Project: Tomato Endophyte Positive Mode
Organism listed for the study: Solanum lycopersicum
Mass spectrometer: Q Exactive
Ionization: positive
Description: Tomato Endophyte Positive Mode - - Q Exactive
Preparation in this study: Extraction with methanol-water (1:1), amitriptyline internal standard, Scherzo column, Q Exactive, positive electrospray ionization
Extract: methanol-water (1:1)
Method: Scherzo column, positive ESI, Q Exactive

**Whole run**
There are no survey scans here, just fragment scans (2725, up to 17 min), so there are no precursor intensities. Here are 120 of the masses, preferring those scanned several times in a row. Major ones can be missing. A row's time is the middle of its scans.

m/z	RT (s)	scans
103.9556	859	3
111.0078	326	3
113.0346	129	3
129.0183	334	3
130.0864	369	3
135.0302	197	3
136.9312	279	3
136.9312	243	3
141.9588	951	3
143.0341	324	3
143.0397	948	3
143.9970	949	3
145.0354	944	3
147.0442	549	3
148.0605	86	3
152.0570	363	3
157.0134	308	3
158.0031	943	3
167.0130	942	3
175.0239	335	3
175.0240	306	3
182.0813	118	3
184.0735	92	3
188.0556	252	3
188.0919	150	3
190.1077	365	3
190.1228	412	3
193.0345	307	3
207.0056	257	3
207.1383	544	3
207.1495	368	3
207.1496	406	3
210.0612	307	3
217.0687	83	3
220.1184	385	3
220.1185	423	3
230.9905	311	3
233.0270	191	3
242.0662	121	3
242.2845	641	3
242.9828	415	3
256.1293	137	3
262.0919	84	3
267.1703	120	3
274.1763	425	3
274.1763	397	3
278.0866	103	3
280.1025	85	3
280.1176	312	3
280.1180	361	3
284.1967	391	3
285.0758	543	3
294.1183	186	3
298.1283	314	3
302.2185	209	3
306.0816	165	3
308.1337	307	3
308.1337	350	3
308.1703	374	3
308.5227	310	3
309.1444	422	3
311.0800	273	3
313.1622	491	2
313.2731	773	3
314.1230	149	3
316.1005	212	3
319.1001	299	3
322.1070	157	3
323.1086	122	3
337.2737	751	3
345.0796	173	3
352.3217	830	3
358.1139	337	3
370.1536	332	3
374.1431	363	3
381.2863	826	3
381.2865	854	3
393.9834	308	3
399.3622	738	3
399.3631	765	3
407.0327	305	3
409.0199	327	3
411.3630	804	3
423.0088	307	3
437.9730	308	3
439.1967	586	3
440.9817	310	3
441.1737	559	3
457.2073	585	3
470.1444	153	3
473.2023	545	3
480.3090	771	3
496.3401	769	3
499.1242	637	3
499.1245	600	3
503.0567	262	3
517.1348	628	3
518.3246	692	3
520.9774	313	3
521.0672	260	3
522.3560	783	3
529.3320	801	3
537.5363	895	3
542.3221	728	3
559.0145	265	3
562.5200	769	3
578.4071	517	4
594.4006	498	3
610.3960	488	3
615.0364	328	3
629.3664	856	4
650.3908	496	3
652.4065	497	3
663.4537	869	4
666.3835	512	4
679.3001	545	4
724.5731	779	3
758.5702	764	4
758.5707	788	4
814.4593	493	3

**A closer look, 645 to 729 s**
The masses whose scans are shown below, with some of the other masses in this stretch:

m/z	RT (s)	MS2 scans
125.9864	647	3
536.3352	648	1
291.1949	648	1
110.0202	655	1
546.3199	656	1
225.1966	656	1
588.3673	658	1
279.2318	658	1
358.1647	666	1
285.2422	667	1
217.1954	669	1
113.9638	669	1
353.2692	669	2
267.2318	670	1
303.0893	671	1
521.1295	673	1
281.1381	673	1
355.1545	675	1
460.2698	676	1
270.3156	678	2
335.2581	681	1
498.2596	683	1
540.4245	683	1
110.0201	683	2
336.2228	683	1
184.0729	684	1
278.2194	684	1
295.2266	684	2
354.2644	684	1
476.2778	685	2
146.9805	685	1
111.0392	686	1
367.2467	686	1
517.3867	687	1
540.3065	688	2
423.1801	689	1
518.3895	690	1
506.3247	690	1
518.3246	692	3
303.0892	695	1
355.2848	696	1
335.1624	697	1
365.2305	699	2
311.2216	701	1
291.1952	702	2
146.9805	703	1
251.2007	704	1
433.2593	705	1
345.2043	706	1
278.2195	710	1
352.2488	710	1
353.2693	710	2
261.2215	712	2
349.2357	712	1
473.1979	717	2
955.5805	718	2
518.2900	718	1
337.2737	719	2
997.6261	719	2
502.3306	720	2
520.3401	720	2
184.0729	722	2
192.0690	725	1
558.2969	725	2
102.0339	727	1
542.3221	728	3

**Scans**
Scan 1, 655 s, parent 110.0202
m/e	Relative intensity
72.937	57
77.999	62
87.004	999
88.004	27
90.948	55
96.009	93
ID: Reads as inorganic or metal-containing ion. (p = 0.92)

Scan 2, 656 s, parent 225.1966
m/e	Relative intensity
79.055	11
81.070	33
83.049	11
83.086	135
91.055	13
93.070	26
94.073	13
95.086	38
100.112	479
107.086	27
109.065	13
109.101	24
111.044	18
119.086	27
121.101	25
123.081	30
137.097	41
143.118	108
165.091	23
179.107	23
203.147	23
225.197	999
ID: [M+H]+ of C13H24N2O; best candidate, uncertain: Dicyclohexylurea, O=C(NC1CCCCC1)NC1CCCCC1. (p = 0.69).
Possible structures for C13H24N2O [M+H]+ (probability):
- Dicyclohexylurea, O=C(NC1CCCCC1)NC1CCCCC1, p=69%
- not listed, p=31%
Annotated peaks:
- 81.070: C6H9+
- 83.086: C6H11+
- 93.070: C7H9+
- 95.086: C7H11+
- 100.112: C6H14N+
- 107.086: C8H11+
- 109.101: C8H13+
- 119.086: C9H11+
- 121.101: C9H13+
- 123.081: C8H11O+
- 137.097: C9H13O+
- 143.118: C7H15N2O+
- 225.197: C13H25N2O+ (precursor)

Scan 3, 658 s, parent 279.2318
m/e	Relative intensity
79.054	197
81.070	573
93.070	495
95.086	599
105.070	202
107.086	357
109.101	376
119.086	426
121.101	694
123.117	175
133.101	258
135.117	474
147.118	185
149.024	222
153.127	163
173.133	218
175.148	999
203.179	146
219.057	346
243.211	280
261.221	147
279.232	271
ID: The ion is C18H31O2+. This scan alone may not settle the call. (p = 0.98).
Annotated peaks:
- 79.054: C6H7+
- 81.070: C6H9+
- 93.070: C7H9+
- 95.086: C7H11+
- 105.070: C8H9+
- 107.086: C8H11+
- 109.101: C8H13+
- 119.086: C9H11+
- 121.101: C9H13+
- 123.117: C9H15+
- 133.101: C10H13+
- 135.117: C10H15+
- 147.118: C11H15+
- 153.127: C10H17O+
- 175.148: C13H19+
- 203.179: C15H23+
- 243.211: C18H27+
- 261.221: C18H29O+
- 279.232: C18H31O2+ (precursor)

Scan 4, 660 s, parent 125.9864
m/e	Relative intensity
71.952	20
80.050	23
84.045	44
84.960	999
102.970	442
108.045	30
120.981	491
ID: Probably not a sample metabolite as such: calcium adduct ion, CaC3H4NO2+. (p = 0.65)

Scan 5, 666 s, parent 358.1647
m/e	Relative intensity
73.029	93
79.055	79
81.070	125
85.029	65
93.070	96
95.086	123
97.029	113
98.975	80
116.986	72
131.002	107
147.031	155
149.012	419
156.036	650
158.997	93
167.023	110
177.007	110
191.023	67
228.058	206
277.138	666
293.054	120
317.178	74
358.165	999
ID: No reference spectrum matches. No formula scored well. By mass alone: 97.029 C5H5O2+, 95.086 C7H11+, 93.070 C7H9+, 85.029 C4H5O2+, 81.070 C6H9+, 79.055 C6H7+, 73.029 C3H5O2+.

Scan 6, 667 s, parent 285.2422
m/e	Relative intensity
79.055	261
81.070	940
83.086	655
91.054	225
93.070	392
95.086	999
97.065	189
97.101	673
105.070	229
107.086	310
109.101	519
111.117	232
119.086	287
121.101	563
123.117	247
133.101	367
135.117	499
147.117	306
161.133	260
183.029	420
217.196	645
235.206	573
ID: The ion is C17H33O3+. (p = 1.00). Likely class: Fatty Acyls.
Annotated peaks:
- 79.055: C6H7+
- 81.070: C6H9+
- 83.086: C6H11+
- 91.054: C7H7+
- 93.070: C7H9+
- 95.086: C7H11+
- 97.065: C6H9O+
- 97.101: C7H13+
- 105.070: C8H9+
- 107.086: C8H11+
- 109.101: C8H13+
- 111.117: C8H15+
- 119.086: C9H11+
- 121.101: C9H13+
- 123.117: C9H15+
- 133.101: C10H13+
- 135.117: C10H15+
- 147.117: C11H15+
- 217.196: C16H25+
- 235.206: C16H27O+

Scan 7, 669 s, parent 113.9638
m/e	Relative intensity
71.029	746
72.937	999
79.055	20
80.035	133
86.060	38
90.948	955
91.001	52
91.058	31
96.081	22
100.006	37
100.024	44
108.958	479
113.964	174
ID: Probably not a sample metabolite as such: iron adduct ion, FeC2H4NO+. (p = 0.97)

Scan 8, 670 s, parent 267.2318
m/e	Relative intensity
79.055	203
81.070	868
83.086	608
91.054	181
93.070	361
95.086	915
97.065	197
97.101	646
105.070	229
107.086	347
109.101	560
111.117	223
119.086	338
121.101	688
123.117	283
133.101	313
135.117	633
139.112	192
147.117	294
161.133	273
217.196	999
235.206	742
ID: The ion is C17H31O2+. (p = 1.00).
Annotated peaks:
- 79.055: C6H7+
- 81.070: C6H9+
- 83.086: C6H11+
- 91.054: C7H7+
- 93.070: C7H9+
- 95.086: C7H11+
- 97.065: C6H9O+
- 97.101: C7H13+
- 105.070: C8H9+
- 107.086: C8H11+
- 109.101: C8H13+
- 111.117: C8H15+
- 119.086: C9H11+
- 121.101: C9H13+
- 123.117: C9H15+
- 133.101: C10H13+
- 135.117: C10H15+
- 139.112: C9H15O+
- 217.196: C16H25+
- 235.206: C16H27O+

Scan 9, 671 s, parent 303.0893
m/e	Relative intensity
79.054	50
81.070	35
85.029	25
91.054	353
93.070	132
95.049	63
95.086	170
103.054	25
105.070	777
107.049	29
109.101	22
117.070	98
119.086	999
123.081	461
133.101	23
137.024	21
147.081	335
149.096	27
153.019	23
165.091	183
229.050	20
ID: Tentative composition C16H15O6+. (p = 0.73).
Annotated peaks:
- 79.054: C6H7+
- 91.054: C7H7+
- 93.070: C7H9+
- 95.049: C6H7O+
- 105.070: C8H9+
- 117.070: C9H9+
- 119.086: C9H11+
- 123.081: C8H11O+
- 147.081: C10H11O+

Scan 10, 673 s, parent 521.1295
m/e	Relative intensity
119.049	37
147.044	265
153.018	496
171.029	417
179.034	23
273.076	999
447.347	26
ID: Tentatively O=C(O)CC(=O)OCC1OC(Oc2cc(O)c3c(c2)OC(c2ccc(O)cc2)CC3=O)C(O)C(O)C1O or a related isomer (C24H24O13, [M+H]+). (p = 0.53). Likely class: Flavonoids.
Possible structures for C24H24O13 [M+H]+ (probability):
- O=C(O)CC(=O)OCC1OC(Oc2cc(O)c3c(c2)OC(c2ccc(O)cc2)CC3=O)C(O)C(O)C1O, p=34%
- O=C(O)CC(=O)OCC1OC(Oc2ccc(C3CC(=O)c4c(O)cc(O)cc4O3)cc2)C(O)C(O)C1O (in silico), p=4%
- not listed, p=62%
Annotated peaks:
- 147.044: C9H7O2+
- 153.018: C7H5O4+
- 171.029: C7H7O5+
- 273.076: C15H13O5+

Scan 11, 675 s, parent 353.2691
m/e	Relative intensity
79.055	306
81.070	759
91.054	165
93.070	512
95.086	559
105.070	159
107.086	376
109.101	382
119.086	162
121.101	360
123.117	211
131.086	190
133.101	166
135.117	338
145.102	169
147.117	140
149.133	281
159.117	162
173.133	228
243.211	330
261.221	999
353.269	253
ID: Tentatively the lipid MG 18:3 (C21H36O4, [M+H]+). (p = 0.57).
Annotated peaks:
- 79.055: C6H7+
- 81.070: C6H9+
- 91.054: C7H7+
- 93.070: C7H9+
- 95.086: C7H11+
- 105.070: C8H9+
- 107.086: C8H11+
- 109.101: C8H13+
- 119.086: C9H11+
- 121.101: C9H13+
- 123.117: C9H15+
- 131.086: C10H11+
- 133.101: C10H13+
- 135.117: C10H15+
- 145.102: C11H13+
- 147.117: C11H15+
- 149.133: C11H17+
- 159.117: C12H15+
- 173.133: C13H17+
- 243.211: C18H27+
- 261.221: C18H29O+
- 353.269: C21H37O4+ (precursor)

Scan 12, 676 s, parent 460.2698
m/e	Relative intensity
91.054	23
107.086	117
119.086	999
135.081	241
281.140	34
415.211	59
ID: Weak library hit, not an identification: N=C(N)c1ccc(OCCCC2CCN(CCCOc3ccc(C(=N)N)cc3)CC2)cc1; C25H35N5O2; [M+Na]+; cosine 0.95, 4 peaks. Candidate ion formulas, none certain: C26H38NO6+, score 0.84. Under C26H38NO6+: assigned product ions: 415.211 C24H31O6+, 135.081 C9H11O+, 119.086 C9H11+, 107.086 C8H11+.

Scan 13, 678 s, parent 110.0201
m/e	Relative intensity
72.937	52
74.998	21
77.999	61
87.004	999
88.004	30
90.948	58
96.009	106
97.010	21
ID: Reads as inorganic or metal-containing ion. (p = 0.92)

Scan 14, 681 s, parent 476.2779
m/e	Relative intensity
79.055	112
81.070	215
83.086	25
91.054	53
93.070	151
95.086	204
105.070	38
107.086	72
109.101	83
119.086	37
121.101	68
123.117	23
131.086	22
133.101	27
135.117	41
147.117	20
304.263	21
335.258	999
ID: Fragments are those of a lysophosphatidylethanolamine. Mass fits LPE 18:3, C23H42NO7P, as [M+H]+.
Annotated peaks:
- 79.055: C6H7+
- 81.070: C6H9+
- 91.054: C7H7+
- 93.070: C7H9+
- 95.086: C7H11+
- 107.086: C8H11+
- 109.101: C8H13+
- 121.101: C9H13+
- 135.117: C10H15+
- 335.258: C21H35O3+

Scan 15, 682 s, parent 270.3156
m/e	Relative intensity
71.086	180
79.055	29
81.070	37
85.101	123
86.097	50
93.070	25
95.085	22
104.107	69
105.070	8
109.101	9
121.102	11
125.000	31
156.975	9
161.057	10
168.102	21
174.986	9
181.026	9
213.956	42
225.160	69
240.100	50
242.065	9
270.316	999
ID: The ion is C18H40N+.

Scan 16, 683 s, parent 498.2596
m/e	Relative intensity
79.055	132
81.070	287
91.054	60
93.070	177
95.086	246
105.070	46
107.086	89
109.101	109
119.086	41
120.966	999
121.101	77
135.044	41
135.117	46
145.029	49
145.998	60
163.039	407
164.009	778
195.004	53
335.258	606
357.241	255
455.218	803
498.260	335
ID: Comes out with scan 14, and together they fit one molecule, C23H42NO7P, as [M+H]+ there and [M+Na]+ here. So this ion is probably C23H42NNaO7P+.
Annotated peaks:
- 79.055: C6H7+
- 81.070: C6H9+
- 91.054: C7H7+
- 93.070: C7H9+
- 95.086: C7H11+
- 105.070: C8H9+
- 107.086: C8H11+
- 109.101: C8H13+
- 119.086: C9H11+
- 121.101: C9H13+
- 135.044: C8H7O2+
- 135.117: C10H15+
- 145.029: C9H5O2+
- 145.998: C2H6NNaO3P+
- 163.039: C9H7O3+
- 164.009: C2H8NNaO4P+
- 195.004: C3H9NaO6P+
- 335.258: C21H35O3+
- 455.218: C21H37NaO7P+
- 498.260: C23H42NNaO7P+ (precursor)

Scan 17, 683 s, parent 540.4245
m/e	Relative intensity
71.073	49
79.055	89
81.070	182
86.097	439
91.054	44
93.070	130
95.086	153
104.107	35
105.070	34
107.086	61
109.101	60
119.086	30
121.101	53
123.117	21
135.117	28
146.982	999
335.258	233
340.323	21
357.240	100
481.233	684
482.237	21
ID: The ion is C31H58NO6+. This scan alone may not settle the call. Some main peaks are unassigned, so the spectrum may be mixed.

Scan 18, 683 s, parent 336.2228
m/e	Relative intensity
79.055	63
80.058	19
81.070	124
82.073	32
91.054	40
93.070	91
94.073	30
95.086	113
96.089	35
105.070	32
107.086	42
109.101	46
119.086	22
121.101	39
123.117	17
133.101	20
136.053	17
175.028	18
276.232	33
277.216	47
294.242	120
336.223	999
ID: Likely formula C18H32O4 ([M+Na]+, ion C18H32NaO4+). What was isolated is the M+1 isotope of that ion. (p = 0.85)

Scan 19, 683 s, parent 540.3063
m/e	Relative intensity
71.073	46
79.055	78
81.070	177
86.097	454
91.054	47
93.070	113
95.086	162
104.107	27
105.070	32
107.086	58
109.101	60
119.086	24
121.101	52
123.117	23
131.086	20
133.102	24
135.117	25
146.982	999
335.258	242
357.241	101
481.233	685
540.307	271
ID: Tentatively the lipid LPC 18:3 (C26H48NO7P, [M+Na]+). (p = 0.63).
Annotated peaks:
- 79.055: C6H7+
- 81.070: C6H9+
- 86.097: C5H12N+
- 91.054: C7H7+
- 93.070: C7H9+
- 95.086: C7H11+
- 107.086: C8H11+
- 109.101: C8H13+
- 121.101: C9H13+
- 146.982: C2H5NaO4P+
- 335.258: C21H35O3+
- 481.233: C23H39NaO7P+
- 540.307: C26H48NNaO7P+ (precursor)

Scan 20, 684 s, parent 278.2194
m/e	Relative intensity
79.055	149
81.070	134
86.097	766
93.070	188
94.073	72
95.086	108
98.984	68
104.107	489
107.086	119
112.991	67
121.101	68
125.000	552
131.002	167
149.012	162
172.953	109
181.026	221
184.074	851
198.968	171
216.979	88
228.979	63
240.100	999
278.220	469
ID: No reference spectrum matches. No formula scored well. By mass alone: 104.107 C5H14NO+, 95.086 C7H11+, 86.097 C5H12N+, 81.070 C6H9+.

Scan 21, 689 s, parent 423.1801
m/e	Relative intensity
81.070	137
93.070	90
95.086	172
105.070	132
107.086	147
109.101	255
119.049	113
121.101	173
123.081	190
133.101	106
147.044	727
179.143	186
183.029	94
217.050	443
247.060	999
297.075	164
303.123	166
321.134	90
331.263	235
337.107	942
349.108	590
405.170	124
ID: Likely formula C25H26O6 ([M+H]+, ion C25H27O6+). (p = 0.70).
Possible structures for C25H26O6 [M+H]+ (probability):
- Lupinenol, CC(C)=CCc1c(O)c2c(c3cc(C(C)(C)O)oc13)OC(c1ccc(O)cc1)CC2=O, p=15%
- CC(C)=CCc1c2c(c(O)c3c1OC(c1ccc(O)cc1)CC3=O)C=CC(C)(CO)O2, p=5%
- CC(C)=CCc1c2c(c(O)c3c1OC1(C)COC3C1)C(=O)CC(c1ccc(O)cc1)O2, p=4%
- not listed, p=76%
Annotated peaks:
- 81.070: C6H9+
- 93.070: C7H9+
- 95.086: C7H11+
- 105.070: C8H9+
- 107.086: C8H11+
- 109.101: C8H13+
- 119.049: C8H7O+
- 121.101: C9H13+
- 123.081: C8H11O+
- 133.101: C10H13+
- 147.044: C9H7O2+
- 179.143: C12H19O+
- 183.029: C8H7O5+
- 217.050: C12H9O4+
- 247.060: C13H11O5+
- 297.075: C17H13O5+
- 303.123: C17H19O5+
- 321.134: C17H21O6+
- 337.107: C20H17O5+
- 349.108: C21H17O5+
- 405.170: C25H25O5+

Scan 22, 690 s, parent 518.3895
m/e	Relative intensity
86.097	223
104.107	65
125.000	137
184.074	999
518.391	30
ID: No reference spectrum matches. No formula scored well. By mass alone: 104.107 C5H14NO+, 86.097 C5H12N+.

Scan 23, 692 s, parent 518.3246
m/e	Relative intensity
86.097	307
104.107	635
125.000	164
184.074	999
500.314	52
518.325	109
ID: Elutes with scan 19, and the two masses fit one molecule, C26H48NO7P, as [M+Na]+ there and [M+H]+ here. LPC 18:3, C26H48NO7P, [M+H]+; lysophosphatidylcholine by its class-specific fragments.
Annotated peaks:
- 86.097: C5H12N+
- 104.107: C5H14NO+
- 125.000: C2H6O4P+
- 184.074: C5H15NO4P+
- 500.314: C26H47NO6P+
- 518.325: C26H49NO7P+ (precursor)

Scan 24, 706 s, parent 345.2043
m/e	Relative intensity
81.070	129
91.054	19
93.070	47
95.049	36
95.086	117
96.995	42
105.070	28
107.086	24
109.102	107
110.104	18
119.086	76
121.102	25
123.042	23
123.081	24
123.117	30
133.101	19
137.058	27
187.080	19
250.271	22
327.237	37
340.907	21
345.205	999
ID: Likely formula C19H30O4 ([M+Na]+, ion C19H30NaO4+). (p = 0.79).
Annotated peaks:
- 81.070: C6H9+
- 91.054: C7H7+
- 93.070: C7H9+
- 95.049: C6H7O+
- 95.086: C7H11+
- 105.070: C8H9+
- 107.086: C8H11+
- 109.102: C8H13+
- 119.086: C9H11+
- 121.102: C9H13+
- 123.042: C5H8NaO2+
- 123.081: C8H11O+
- 123.117: C9H15+
- 133.101: C10H13+
- 137.058: C6H10NaO2+
- 345.205: C19H30NaO4+ (precursor)

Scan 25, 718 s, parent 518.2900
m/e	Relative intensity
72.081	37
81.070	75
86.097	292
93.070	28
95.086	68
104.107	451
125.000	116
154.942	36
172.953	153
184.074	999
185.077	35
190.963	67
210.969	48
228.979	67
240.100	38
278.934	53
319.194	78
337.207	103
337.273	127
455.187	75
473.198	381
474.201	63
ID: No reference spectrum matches. No formula scored well. By mass alone: 104.107 C5H14NO+, 95.086 C7H11+, 86.097 C5H12N+, 81.070 C6H9+.

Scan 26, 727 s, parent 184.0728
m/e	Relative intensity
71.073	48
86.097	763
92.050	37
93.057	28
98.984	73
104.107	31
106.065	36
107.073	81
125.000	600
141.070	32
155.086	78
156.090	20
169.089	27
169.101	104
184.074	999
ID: The ion is C5H15NO4P+. (p = 1.00).
Possible structures for C5H14NO4P [M]+ (probability):
- Phosphocholine, C[N+](C)(C)CCOP(=O)([O-])O, p=47%
- not listed, p=53%
Annotated peaks:
- 86.097: C5H12N+
- 98.984: H4O4P+
- 104.107: C5H14NO+
- 125.000: C2H6O4P+
- 184.074: C5H15NO4P+ (precursor)

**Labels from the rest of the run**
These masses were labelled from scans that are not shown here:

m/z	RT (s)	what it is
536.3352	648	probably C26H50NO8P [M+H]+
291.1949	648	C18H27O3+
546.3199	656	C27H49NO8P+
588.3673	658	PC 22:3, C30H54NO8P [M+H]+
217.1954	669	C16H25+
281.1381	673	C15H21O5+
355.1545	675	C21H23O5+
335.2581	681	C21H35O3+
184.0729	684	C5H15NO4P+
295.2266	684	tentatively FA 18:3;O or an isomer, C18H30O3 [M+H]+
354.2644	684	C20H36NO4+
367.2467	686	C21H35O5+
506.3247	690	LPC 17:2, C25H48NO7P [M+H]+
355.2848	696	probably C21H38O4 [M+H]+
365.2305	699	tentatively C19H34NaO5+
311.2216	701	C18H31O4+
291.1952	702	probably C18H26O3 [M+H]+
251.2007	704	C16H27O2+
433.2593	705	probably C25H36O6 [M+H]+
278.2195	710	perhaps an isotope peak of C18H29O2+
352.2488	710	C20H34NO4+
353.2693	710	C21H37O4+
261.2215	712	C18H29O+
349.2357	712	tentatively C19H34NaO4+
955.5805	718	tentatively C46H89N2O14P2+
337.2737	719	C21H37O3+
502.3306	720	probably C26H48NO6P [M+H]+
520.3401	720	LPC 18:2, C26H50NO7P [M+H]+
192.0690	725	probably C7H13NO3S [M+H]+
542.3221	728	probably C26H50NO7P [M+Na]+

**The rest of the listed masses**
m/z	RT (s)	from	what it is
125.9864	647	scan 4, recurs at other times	probably a calcium adduct ion (perhaps background, or a peak's tail)
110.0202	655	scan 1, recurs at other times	probably an inorganic or metal-containing ion (perhaps background, or a peak's tail)
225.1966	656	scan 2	tentatively Dicyclohexylurea, C13H24N2O [M+H]+, usually a lab contaminant
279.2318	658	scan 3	probably C18H31O2+
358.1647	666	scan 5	not assigned
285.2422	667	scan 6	C17H33O3+
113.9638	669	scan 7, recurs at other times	probably an iron adduct ion (perhaps background, or a peak's tail)
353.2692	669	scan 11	tentatively MG 18:3, C21H36O4 [M+H]+
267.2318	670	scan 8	C17H31O2+
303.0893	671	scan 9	tentatively C16H15O6+
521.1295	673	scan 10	tentatively O=C(O)CC(=O)OCC1OC(Oc2cc(O)c3c(c2)OC(c2ccc(O)cc2)CC3=O)C(O)C(O)C1O or an isomer, C24H24O13 [M+H]+
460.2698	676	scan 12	not assigned
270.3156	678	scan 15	probably C18H40N+
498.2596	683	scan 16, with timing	probably [M+Na]+ of the molecule that gives 476.2778 (LPE 18:3)
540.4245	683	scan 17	probably C31H58NO6+ (the spectrum may be mixed)
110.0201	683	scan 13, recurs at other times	probably an inorganic or metal-containing ion (perhaps background, or a peak's tail)
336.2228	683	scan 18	perhaps an isotope peak of C18H32NaO4+
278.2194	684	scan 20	not assigned
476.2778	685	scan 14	LPE 18:3, C23H42NO7P [M+H]+
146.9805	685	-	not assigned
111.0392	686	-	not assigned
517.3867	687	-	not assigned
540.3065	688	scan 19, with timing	probably [M+Na]+ of the molecule that gives 518.3246 (LPC 18:3)
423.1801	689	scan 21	probably C25H26O6 [M+H]+
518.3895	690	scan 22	not assigned
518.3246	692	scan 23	LPC 18:3, C26H48NO7P [M+H]+
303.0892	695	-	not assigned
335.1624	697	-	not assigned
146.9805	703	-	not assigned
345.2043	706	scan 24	probably C19H30O4 [M+Na]+
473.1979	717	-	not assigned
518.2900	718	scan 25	not assigned
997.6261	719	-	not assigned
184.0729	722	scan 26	C5H15NO4P+
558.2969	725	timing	probably [M+K]+ of the molecule that gives 542.3221 (C26H50NO7P)
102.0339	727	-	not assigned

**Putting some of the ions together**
- At 685 s, 2 masses probably come from one molecule, LPE 18:3 (C23H42NO7P): 476.2778 [M+H]+ and 498.2596 [M+Na]+.
- At 692 s, 2 masses probably come from one molecule, LPC 18:3 (C26H48NO7P): 518.3246 [M+H]+ and 540.3065 [M+Na]+.
- At 728 s, 2 masses probably come from one molecule, C26H50NO7P: 542.3221 [M+Na]+ and 558.2969 [M+K]+.